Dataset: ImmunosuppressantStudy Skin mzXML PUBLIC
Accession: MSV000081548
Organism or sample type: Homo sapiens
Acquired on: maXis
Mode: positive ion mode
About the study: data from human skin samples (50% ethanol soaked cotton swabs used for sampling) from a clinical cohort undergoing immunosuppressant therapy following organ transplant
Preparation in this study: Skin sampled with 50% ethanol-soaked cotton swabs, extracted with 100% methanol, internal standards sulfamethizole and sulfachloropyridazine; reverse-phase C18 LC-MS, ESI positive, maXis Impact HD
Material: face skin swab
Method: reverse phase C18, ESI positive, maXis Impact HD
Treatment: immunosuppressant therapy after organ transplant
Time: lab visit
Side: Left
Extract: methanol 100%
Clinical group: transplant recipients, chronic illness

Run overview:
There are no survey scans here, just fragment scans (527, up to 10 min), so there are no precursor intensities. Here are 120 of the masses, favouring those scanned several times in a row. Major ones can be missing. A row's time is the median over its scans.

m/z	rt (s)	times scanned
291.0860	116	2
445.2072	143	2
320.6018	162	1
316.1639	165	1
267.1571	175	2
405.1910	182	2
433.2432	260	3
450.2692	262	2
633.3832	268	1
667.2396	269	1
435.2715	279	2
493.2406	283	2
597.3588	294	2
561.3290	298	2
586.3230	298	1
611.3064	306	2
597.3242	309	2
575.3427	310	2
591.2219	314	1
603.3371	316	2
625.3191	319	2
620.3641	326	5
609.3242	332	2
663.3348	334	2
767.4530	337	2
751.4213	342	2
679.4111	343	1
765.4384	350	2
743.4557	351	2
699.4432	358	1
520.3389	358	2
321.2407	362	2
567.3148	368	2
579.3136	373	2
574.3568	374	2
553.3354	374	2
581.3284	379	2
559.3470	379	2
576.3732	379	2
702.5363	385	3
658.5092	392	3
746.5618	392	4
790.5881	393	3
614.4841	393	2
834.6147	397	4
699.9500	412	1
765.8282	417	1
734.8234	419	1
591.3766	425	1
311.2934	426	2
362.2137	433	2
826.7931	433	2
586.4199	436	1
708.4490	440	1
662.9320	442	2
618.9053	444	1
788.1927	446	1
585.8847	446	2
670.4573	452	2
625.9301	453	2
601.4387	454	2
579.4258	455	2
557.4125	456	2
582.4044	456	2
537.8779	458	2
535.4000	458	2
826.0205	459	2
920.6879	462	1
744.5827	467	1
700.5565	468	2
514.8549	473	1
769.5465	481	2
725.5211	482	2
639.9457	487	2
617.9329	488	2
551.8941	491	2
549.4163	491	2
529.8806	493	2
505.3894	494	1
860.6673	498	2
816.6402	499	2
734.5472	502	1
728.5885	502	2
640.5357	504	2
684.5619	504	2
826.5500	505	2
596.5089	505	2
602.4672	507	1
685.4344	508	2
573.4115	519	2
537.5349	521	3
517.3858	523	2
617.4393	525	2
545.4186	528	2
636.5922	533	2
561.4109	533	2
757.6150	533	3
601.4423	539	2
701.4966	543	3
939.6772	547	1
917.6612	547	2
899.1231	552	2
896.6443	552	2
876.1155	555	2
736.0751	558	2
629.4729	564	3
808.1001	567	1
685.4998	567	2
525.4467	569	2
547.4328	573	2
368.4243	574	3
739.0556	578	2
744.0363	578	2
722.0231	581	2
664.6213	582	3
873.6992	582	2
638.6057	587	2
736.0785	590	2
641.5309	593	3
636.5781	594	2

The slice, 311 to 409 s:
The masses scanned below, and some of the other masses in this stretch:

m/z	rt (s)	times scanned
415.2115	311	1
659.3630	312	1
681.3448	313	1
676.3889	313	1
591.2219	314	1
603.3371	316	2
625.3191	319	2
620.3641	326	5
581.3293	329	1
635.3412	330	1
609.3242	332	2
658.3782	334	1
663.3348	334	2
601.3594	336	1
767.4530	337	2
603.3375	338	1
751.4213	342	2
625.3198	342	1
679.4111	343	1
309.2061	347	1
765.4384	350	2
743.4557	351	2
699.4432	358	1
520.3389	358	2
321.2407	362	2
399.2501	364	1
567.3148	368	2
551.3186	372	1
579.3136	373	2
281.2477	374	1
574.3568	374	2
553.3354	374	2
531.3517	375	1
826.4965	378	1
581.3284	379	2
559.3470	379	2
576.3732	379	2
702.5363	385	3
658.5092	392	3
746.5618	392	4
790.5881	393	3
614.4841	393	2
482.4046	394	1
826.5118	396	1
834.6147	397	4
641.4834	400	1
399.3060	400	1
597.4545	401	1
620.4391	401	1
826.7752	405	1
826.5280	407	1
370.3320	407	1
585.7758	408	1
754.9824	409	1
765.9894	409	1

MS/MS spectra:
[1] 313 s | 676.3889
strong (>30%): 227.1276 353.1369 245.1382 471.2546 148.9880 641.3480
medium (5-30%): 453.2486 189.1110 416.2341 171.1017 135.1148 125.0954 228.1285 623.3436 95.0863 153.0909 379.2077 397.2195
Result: By mass alone: 95.0863 C7H11+. Formula: undetermined. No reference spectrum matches.

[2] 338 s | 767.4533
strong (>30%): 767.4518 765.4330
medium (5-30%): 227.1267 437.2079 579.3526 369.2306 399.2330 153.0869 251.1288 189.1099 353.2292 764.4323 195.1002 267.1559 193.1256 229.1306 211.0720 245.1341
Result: Best ion formula, uncertain: C39H68NaO13+. This ion alone may not settle the call.

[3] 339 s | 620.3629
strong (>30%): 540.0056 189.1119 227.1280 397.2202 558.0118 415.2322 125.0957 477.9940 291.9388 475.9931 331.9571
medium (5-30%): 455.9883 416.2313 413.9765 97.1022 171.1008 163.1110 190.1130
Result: The ion is C30H54NO12+. Some main peaks are unassigned, so the spectrum may be mixed.

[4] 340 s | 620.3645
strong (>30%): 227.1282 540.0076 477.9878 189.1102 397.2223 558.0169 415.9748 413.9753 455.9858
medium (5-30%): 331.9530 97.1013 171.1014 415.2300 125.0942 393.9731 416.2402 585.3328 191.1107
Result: Best ion formula, uncertain: C30H54NO12+.

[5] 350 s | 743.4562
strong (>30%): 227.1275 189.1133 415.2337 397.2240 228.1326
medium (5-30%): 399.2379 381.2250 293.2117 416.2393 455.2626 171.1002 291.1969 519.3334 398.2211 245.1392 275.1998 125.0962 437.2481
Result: Formula: undetermined. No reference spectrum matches.

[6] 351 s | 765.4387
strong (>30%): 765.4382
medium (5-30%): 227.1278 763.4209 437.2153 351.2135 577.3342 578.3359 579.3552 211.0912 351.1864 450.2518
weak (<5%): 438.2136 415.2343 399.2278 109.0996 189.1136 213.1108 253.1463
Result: Formula: undetermined. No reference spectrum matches.

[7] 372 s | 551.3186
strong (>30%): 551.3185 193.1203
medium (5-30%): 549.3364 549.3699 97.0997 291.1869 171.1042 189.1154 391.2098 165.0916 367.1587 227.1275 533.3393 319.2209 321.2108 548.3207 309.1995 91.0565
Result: Formula: undetermined. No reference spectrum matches.

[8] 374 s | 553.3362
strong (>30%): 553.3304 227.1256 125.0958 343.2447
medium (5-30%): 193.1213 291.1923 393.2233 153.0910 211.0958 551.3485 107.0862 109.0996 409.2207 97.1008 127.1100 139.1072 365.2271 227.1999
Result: By mass alone: 107.0862 C8H11+, 97.1008 C7H13+. Formula: undetermined. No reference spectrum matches.

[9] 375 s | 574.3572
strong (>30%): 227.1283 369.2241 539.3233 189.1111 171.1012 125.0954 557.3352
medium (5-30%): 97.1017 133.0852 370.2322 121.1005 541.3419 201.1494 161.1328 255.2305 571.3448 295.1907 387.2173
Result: By mass alone: 161.1328 C12H17+, 121.1005 C9H13+, 97.1017 C7H13+. Formula: undetermined. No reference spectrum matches.

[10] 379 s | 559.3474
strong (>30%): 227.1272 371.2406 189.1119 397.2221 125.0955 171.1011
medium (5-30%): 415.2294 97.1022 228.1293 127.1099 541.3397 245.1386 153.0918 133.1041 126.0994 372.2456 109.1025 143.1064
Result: Best ion formula, uncertain: C29H51O10+.
Fragment ions:
- 97.1022 C7H13+
- 125.0955 C8H13O+
- 143.1064 C8H15O2+
- 153.0918 C9H13O2+
- 171.1011 C9H15O3+
- 189.1119 C9H17O4+
- 227.1272 C12H19O4+
- 245.1386 C12H21O5+
- 371.2406 C20H35O6+ (loss of C9H16O4)
- 397.2221 C21H33O7+ (loss of C8H18O3)
- 541.3397 C29H49O9+ (loss of H2O)

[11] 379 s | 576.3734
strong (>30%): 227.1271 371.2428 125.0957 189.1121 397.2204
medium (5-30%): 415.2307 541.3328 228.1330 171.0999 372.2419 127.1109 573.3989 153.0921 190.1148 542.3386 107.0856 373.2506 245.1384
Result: Best ion formula, uncertain: C29H54NO10+.
Fragment ions:
- 107.0856 C8H11+
- 125.0957 C8H13O+
- 127.1109 C8H15O+
- 153.0921 C9H13O2+
- 189.1121 C9H17O4+
- 227.1271 C12H19O4+
- 245.1384 C12H21O5+
- 371.2428 C20H35O6+
- 415.2307 C21H35O8+ (loss of C8H19NO2)

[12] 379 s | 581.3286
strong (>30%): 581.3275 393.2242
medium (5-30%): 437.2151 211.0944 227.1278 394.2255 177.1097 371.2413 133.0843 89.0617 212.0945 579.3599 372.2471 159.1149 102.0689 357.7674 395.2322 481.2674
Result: Best ion formula, uncertain: C29H50NaO10+.
Fragment ions:
- 211.0944 C9H16NaO4+
- 227.1278 C12H19O4+
- 393.2242 C20H34NaO6+ (loss of C9H16O4)
- 437.2151 C21H34NaO8+ (loss of C8H16O2)
- 581.3275 C29H50NaO10+ (precursor)

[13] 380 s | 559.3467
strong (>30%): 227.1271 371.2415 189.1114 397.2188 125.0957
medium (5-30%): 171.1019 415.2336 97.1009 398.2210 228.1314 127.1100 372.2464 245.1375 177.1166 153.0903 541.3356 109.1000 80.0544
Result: Best ion formula, uncertain: C29H51O10+.
Fragment ions:
- 97.1009 C7H13+
- 125.0957 C8H13O+
- 153.0903 C9H13O2+
- 171.1019 C9H15O3+
- 189.1114 C9H17O4+
- 227.1271 C12H19O4+
- 245.1375 C12H21O5+
- 371.2415 C20H35O6+ (loss of C9H16O4)
- 415.2336 C21H35O8+ (loss of C8H16O2)
- 541.3356 C29H49O9+ (loss of H2O)

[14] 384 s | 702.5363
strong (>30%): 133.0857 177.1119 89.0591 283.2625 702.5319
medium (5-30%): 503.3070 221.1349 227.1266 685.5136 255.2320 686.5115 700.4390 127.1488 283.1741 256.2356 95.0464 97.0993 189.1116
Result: Best ion formula, uncertain: C35H76NO12+. Likely class: Organooxygen compounds.
Fragment ions:
- 89.0591 C4H9O2+
- 127.1488 C9H19+
- 189.1116 C9H17O4+
- 227.1266 C12H19O4+
- 255.2320 C16H31O2+
- 283.1741 C12H27O7+
- 503.3070 C22H47O12+ (loss of C13H29N)
- 685.5136 C35H73O12+ (loss of NH3)
- 702.5319 C35H76NO12+ (precursor)
Chance of each structure for C35H72O12 [M+NH4]+:
- CCCCCCCCCCCCCOCCOCCOCCOCCOCCOCCOCCOCCOCCOCCOCCO 0.21
- CC(C)CCCCCCCCCCOCCOCCOCCOCCOCCOCCOCCOCCOCCOCCOCCO 0.06
- other 0.73

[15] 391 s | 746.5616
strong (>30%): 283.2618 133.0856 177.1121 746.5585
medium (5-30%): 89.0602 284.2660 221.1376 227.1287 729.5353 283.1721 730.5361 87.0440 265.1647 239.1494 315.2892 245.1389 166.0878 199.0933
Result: Tentatively CCCCCCCCCCCCCOCCOCCOCCOCCOCCOCCOCCOCCOCCOCCOCCOCCO or a related isomer (C37H76O13, [M+NH4]+). Likely class: Organooxygen compounds.
Fragment ions:
- 87.0440 C4H7O2+
- 89.0602 C4H9O2+
- 227.1287 C12H19O4+
- 239.1494 C10H23O6+
- 245.1389 C12H21O5+
- 265.1647 C12H25O6+
- 315.2892 C19H39O3+
- 729.5353 C37H77O13+ (loss of NH3)
- 730.5361 C36H76NO13+ (loss of CH4)
- 746.5585 C37H80NO13+ (precursor)
Chance of each structure for C37H76O13 [M+NH4]+:
- CCCCCCCCCCCCCOCCOCCOCCOCCOCCOCCOCCOCCOCCOCCOCCOCCO 0.36
- CC(C)CCCCCCCCCCOCCOCCOCCOCCOCCOCCOCCOCCOCCOCCOCCOCCO 0.07
- CCCCCCC(CCCCC)COCCOCCOCCOCCOCCOCCOCCOCCOCCOCCOCCOCCO 0.04
- other 0.53

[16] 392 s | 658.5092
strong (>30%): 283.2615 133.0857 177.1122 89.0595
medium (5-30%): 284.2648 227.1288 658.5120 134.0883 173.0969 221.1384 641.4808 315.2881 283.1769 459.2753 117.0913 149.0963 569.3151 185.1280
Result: Tentatively C13-Alcohol-10-ethoxylate, CCCCCCCCCCCCCOCCOCCOCCOCCOCCOCCOCCOCCOCCOCCO or a related isomer (C33H68O11, [M+NH4]+). Likely class: Organooxygen compounds.
Fragment ions:
- 89.0595 C4H9O2+
- 117.0913 C6H13O2+
- 149.0963 C10H13O+
- 173.0969 C12H13O+
- 227.1288 C12H19O4+
- 283.1769 C12H27O7+
- 315.2881 C19H39O3+
- 641.4808 C33H69O11+ (loss of NH3)
- 658.5120 C33H72NO11+ (precursor)
Chance of each structure for C33H68O11 [M+NH4]+:
- C13-Alcohol-10-ethoxylate, CCCCCCCCCCCCCOCCOCCOCCOCCOCCOCCOCCOCCOCCOCCO 0.36
- CC(C)CCCCCCCCCCOCCOCCOCCOCCOCCOCCOCCOCCOCCOCCO 0.05
- CCCCCCCCCCCC(C)OCCOCCOCCOCCOCCOCCOCCOCCOCCOCCO 0.04
- other 0.55

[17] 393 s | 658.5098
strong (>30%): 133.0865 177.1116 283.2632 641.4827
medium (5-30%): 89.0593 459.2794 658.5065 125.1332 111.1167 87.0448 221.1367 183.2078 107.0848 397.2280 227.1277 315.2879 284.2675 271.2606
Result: Tentatively C13-Alcohol-10-ethoxylate, CCCCCCCCCCCCCOCCOCCOCCOCCOCCOCCOCCOCCOCCOCCO or a related isomer (C33H68O11, [M+NH4]+). Likely class: Organooxygen compounds.
Fragment ions:
- 87.0448 C4H7O2+
- 89.0593 C4H9O2+
- 107.0848 C8H11+
- 111.1167 C8H15+
- 125.1332 C9H17+
- 227.1277 C12H19O4+
- 315.2879 C19H39O3+
- 459.2794 C20H43O11+ (loss of C13H29N)
- 641.4827 C33H69O11+ (loss of NH3)
- 658.5065 C33H72NO11+ (precursor)
Chance of each structure for C33H68O11 [M+NH4]+:
- C13-Alcohol-10-ethoxylate, CCCCCCCCCCCCCOCCOCCOCCOCCOCCOCCOCCOCCOCCOCCO 0.36
- CC(C)CCCCCCCCCCOCCOCCOCCOCCOCCOCCOCCOCCOCCOCCO 0.05
- CCCCCCCCCCCC(C)OCCOCCOCCOCCOCCOCCOCCOCCOCCOCCO 0.04
- other 0.55

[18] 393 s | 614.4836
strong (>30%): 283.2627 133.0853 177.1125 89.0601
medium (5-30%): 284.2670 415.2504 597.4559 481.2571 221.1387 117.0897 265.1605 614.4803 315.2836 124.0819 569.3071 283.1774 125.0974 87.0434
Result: Likely formula C31H64O10 ([M+NH4]+, ion C31H68NO10+). Likely class: Organooxygen compounds.
Fragment ions:
- 87.0434 C4H7O2+
- 89.0601 C4H9O2+
- 265.1605 C19H21O+
- 597.4559 C31H65O10+ (loss of NH3)
- 614.4803 C31H68NO10+ (precursor)
Chance of each structure for C31H64O10 [M+NH4]+:
- CCCCCCCCCCCCCOCCOCCOCCOCCOCCOCCOCCOCCOCCO 0.41
- CC(C)CCCCCCCCCCOCCOCCOCCOCCOCCOCCOCCOCCOCCO 0.07
- other 0.52

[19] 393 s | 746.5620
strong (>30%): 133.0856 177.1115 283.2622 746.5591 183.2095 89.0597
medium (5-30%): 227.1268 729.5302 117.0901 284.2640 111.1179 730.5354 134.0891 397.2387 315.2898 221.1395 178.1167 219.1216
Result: Tentatively CCCCCCCCCCCCCOCCOCCOCCOCCOCCOCCOCCOCCOCCOCCOCCOCCO or a related isomer (C37H76O13, [M+NH4]+).
Fragment ions:
- 89.0597 C4H9O2+
- 111.1179 C8H15+
- 117.0901 C6H13O2+
- 219.1216 C10H19O5+
- 227.1268 C12H19O4+
- 315.2898 C19H39O3+
- 397.2387 C25H33O4+
- 730.5354 C36H76NO13+ (loss of CH4)
- 746.5591 C37H80NO13+ (precursor)
Chance of each structure for C37H76O13 [M+NH4]+:
- CCCCCCCCCCCCCOCCOCCOCCOCCOCCOCCOCCOCCOCCOCCOCCOCCO 0.36
- CC(C)CCCCCCCCCCOCCOCCOCCOCCOCCOCCOCCOCCOCCOCCOCCOCCO 0.07
- CCCCCCC(CCCCC)COCCOCCOCCOCCOCCOCCOCCOCCOCCOCCOCCOCCO 0.04
- other 0.53

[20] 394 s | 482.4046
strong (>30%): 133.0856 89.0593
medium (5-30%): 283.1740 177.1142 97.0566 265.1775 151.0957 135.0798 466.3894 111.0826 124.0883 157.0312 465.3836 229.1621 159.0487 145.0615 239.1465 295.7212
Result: Best ion formula, uncertain: C25H56NO7+. Likely class: Organooxygen compounds. A better scan would help confirm this.
Fragment ions:
- 135.0798 C9H11O+
- 151.0957 C6H15O4+
- 283.1740 C12H27O7+ (loss of C13H29N)

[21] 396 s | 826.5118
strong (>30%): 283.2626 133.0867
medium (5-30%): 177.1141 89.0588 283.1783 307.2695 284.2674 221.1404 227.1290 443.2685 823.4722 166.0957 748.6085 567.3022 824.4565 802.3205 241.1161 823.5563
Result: By mass alone: 89.0588 C4H9O2+. Often a marker: 89.0588 (polyethylene glycol unit); isomers are possible. Formula: undetermined. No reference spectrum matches.

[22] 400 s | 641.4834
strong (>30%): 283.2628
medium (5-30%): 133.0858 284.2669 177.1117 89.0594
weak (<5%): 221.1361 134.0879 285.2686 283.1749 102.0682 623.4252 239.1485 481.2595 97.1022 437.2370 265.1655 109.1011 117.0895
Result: Best ion formula, uncertain: C33H69O11+.
Fragment ions:
- 89.0594 C4H9O2+
Chance of each structure for C33H68O11 [M+H]+:
- C13-Alcohol-10-ethoxylate, CCCCCCCCCCCCCOCCOCCOCCOCCOCCOCCOCCOCCOCCOCCO 0.22
- other 0.78

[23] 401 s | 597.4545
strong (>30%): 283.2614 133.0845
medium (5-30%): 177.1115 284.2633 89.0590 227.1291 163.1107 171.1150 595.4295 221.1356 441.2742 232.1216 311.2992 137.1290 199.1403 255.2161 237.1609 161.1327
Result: Best ion formula, uncertain: C31H65O10+. This ion alone may not settle the call.

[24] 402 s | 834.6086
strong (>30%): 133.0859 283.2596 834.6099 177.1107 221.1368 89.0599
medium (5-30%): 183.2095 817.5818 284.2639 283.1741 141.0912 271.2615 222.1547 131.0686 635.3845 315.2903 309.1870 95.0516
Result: Best ion formula, uncertain: C41H88NO15+. A better scan would help confirm this.

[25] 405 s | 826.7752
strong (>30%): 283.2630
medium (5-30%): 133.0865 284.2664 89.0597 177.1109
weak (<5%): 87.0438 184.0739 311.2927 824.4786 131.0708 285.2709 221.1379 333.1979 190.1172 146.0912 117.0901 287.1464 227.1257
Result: By mass alone: 89.0597 C4H9O2+. Formula: undetermined. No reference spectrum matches.

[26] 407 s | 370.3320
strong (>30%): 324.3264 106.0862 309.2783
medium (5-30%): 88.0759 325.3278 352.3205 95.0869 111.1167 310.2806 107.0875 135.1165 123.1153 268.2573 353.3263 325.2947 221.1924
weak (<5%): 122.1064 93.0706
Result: Tentatively the lipid FA 18:1 amide of diethanolamine (C22H43NO3, [M+H]+).
Fragment ions:
- 88.0759 C4H10NO+
- 93.0706 C7H9+
- 106.0862 C4H12NO2+
- 111.1167 C8H15+
- 135.1165 C10H15+
- 309.2783 C20H37O2+ (loss of C2H7NO)
- 324.3264 C21H42NO+ (loss of CH2O2)
- 352.3205 C22H42NO2+ (loss of H2O)

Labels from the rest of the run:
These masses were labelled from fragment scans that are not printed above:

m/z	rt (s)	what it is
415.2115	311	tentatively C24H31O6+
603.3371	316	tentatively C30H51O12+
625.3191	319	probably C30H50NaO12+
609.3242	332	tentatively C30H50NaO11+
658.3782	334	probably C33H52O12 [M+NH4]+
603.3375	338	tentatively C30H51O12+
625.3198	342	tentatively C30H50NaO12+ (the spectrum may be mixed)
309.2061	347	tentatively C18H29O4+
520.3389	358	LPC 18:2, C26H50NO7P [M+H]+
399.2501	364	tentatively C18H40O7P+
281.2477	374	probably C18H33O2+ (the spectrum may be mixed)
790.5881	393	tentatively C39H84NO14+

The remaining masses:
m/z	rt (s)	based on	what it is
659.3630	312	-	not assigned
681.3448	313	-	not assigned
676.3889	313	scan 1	not assigned
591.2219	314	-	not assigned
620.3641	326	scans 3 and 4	probably C30H54NO12+ (the spectrum may be mixed)
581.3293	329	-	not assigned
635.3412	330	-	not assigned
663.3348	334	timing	probably [M+Na]+ of the molecule that gives 658.3782 (C33H52O12)
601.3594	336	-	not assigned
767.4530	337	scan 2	tentatively C39H68NaO13+
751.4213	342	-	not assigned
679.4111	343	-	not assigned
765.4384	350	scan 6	not assigned
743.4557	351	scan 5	not assigned
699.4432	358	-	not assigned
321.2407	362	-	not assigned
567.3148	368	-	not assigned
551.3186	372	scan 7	not assigned
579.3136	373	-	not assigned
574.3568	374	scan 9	not assigned
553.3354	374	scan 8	not assigned
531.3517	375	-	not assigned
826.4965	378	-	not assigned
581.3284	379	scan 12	tentatively C29H50NaO10+
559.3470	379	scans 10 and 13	tentatively C29H51O10+
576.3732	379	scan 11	tentatively C29H54NO10+
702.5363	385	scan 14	tentatively C35H76NO12+
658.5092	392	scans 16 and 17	tentatively C13-Alcohol-10-ethoxylate or an isomer, C33H68O11 [M+NH4]+, usually a lab contaminant
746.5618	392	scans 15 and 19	tentatively CCCCCCCCCCCCCOCCOCCOCCOCCOCCOCCOCCOCCOCCOCCOCCOCCO or an isomer, C37H76O13 [M+NH4]+, usually a lab contaminant
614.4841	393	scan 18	probably C31H64O10 [M+NH4]+
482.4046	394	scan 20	tentatively C25H56NO7+
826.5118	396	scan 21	not assigned
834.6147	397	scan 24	tentatively C41H88NO15+
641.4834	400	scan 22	tentatively C33H69O11+
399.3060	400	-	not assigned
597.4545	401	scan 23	tentatively C31H65O10+
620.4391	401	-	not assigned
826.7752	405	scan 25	not assigned
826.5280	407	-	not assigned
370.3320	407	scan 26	tentatively FA 18:1 amide of diethanolamine, C22H43NO3 [M+H]+, usually a lab contaminant
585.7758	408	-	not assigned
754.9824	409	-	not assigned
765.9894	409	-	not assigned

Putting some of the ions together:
- At 334 s, 2 masses probably come from one molecule, C33H52O12: 658.3782 [M+NH4]+ and 663.3348 [M+Na]+.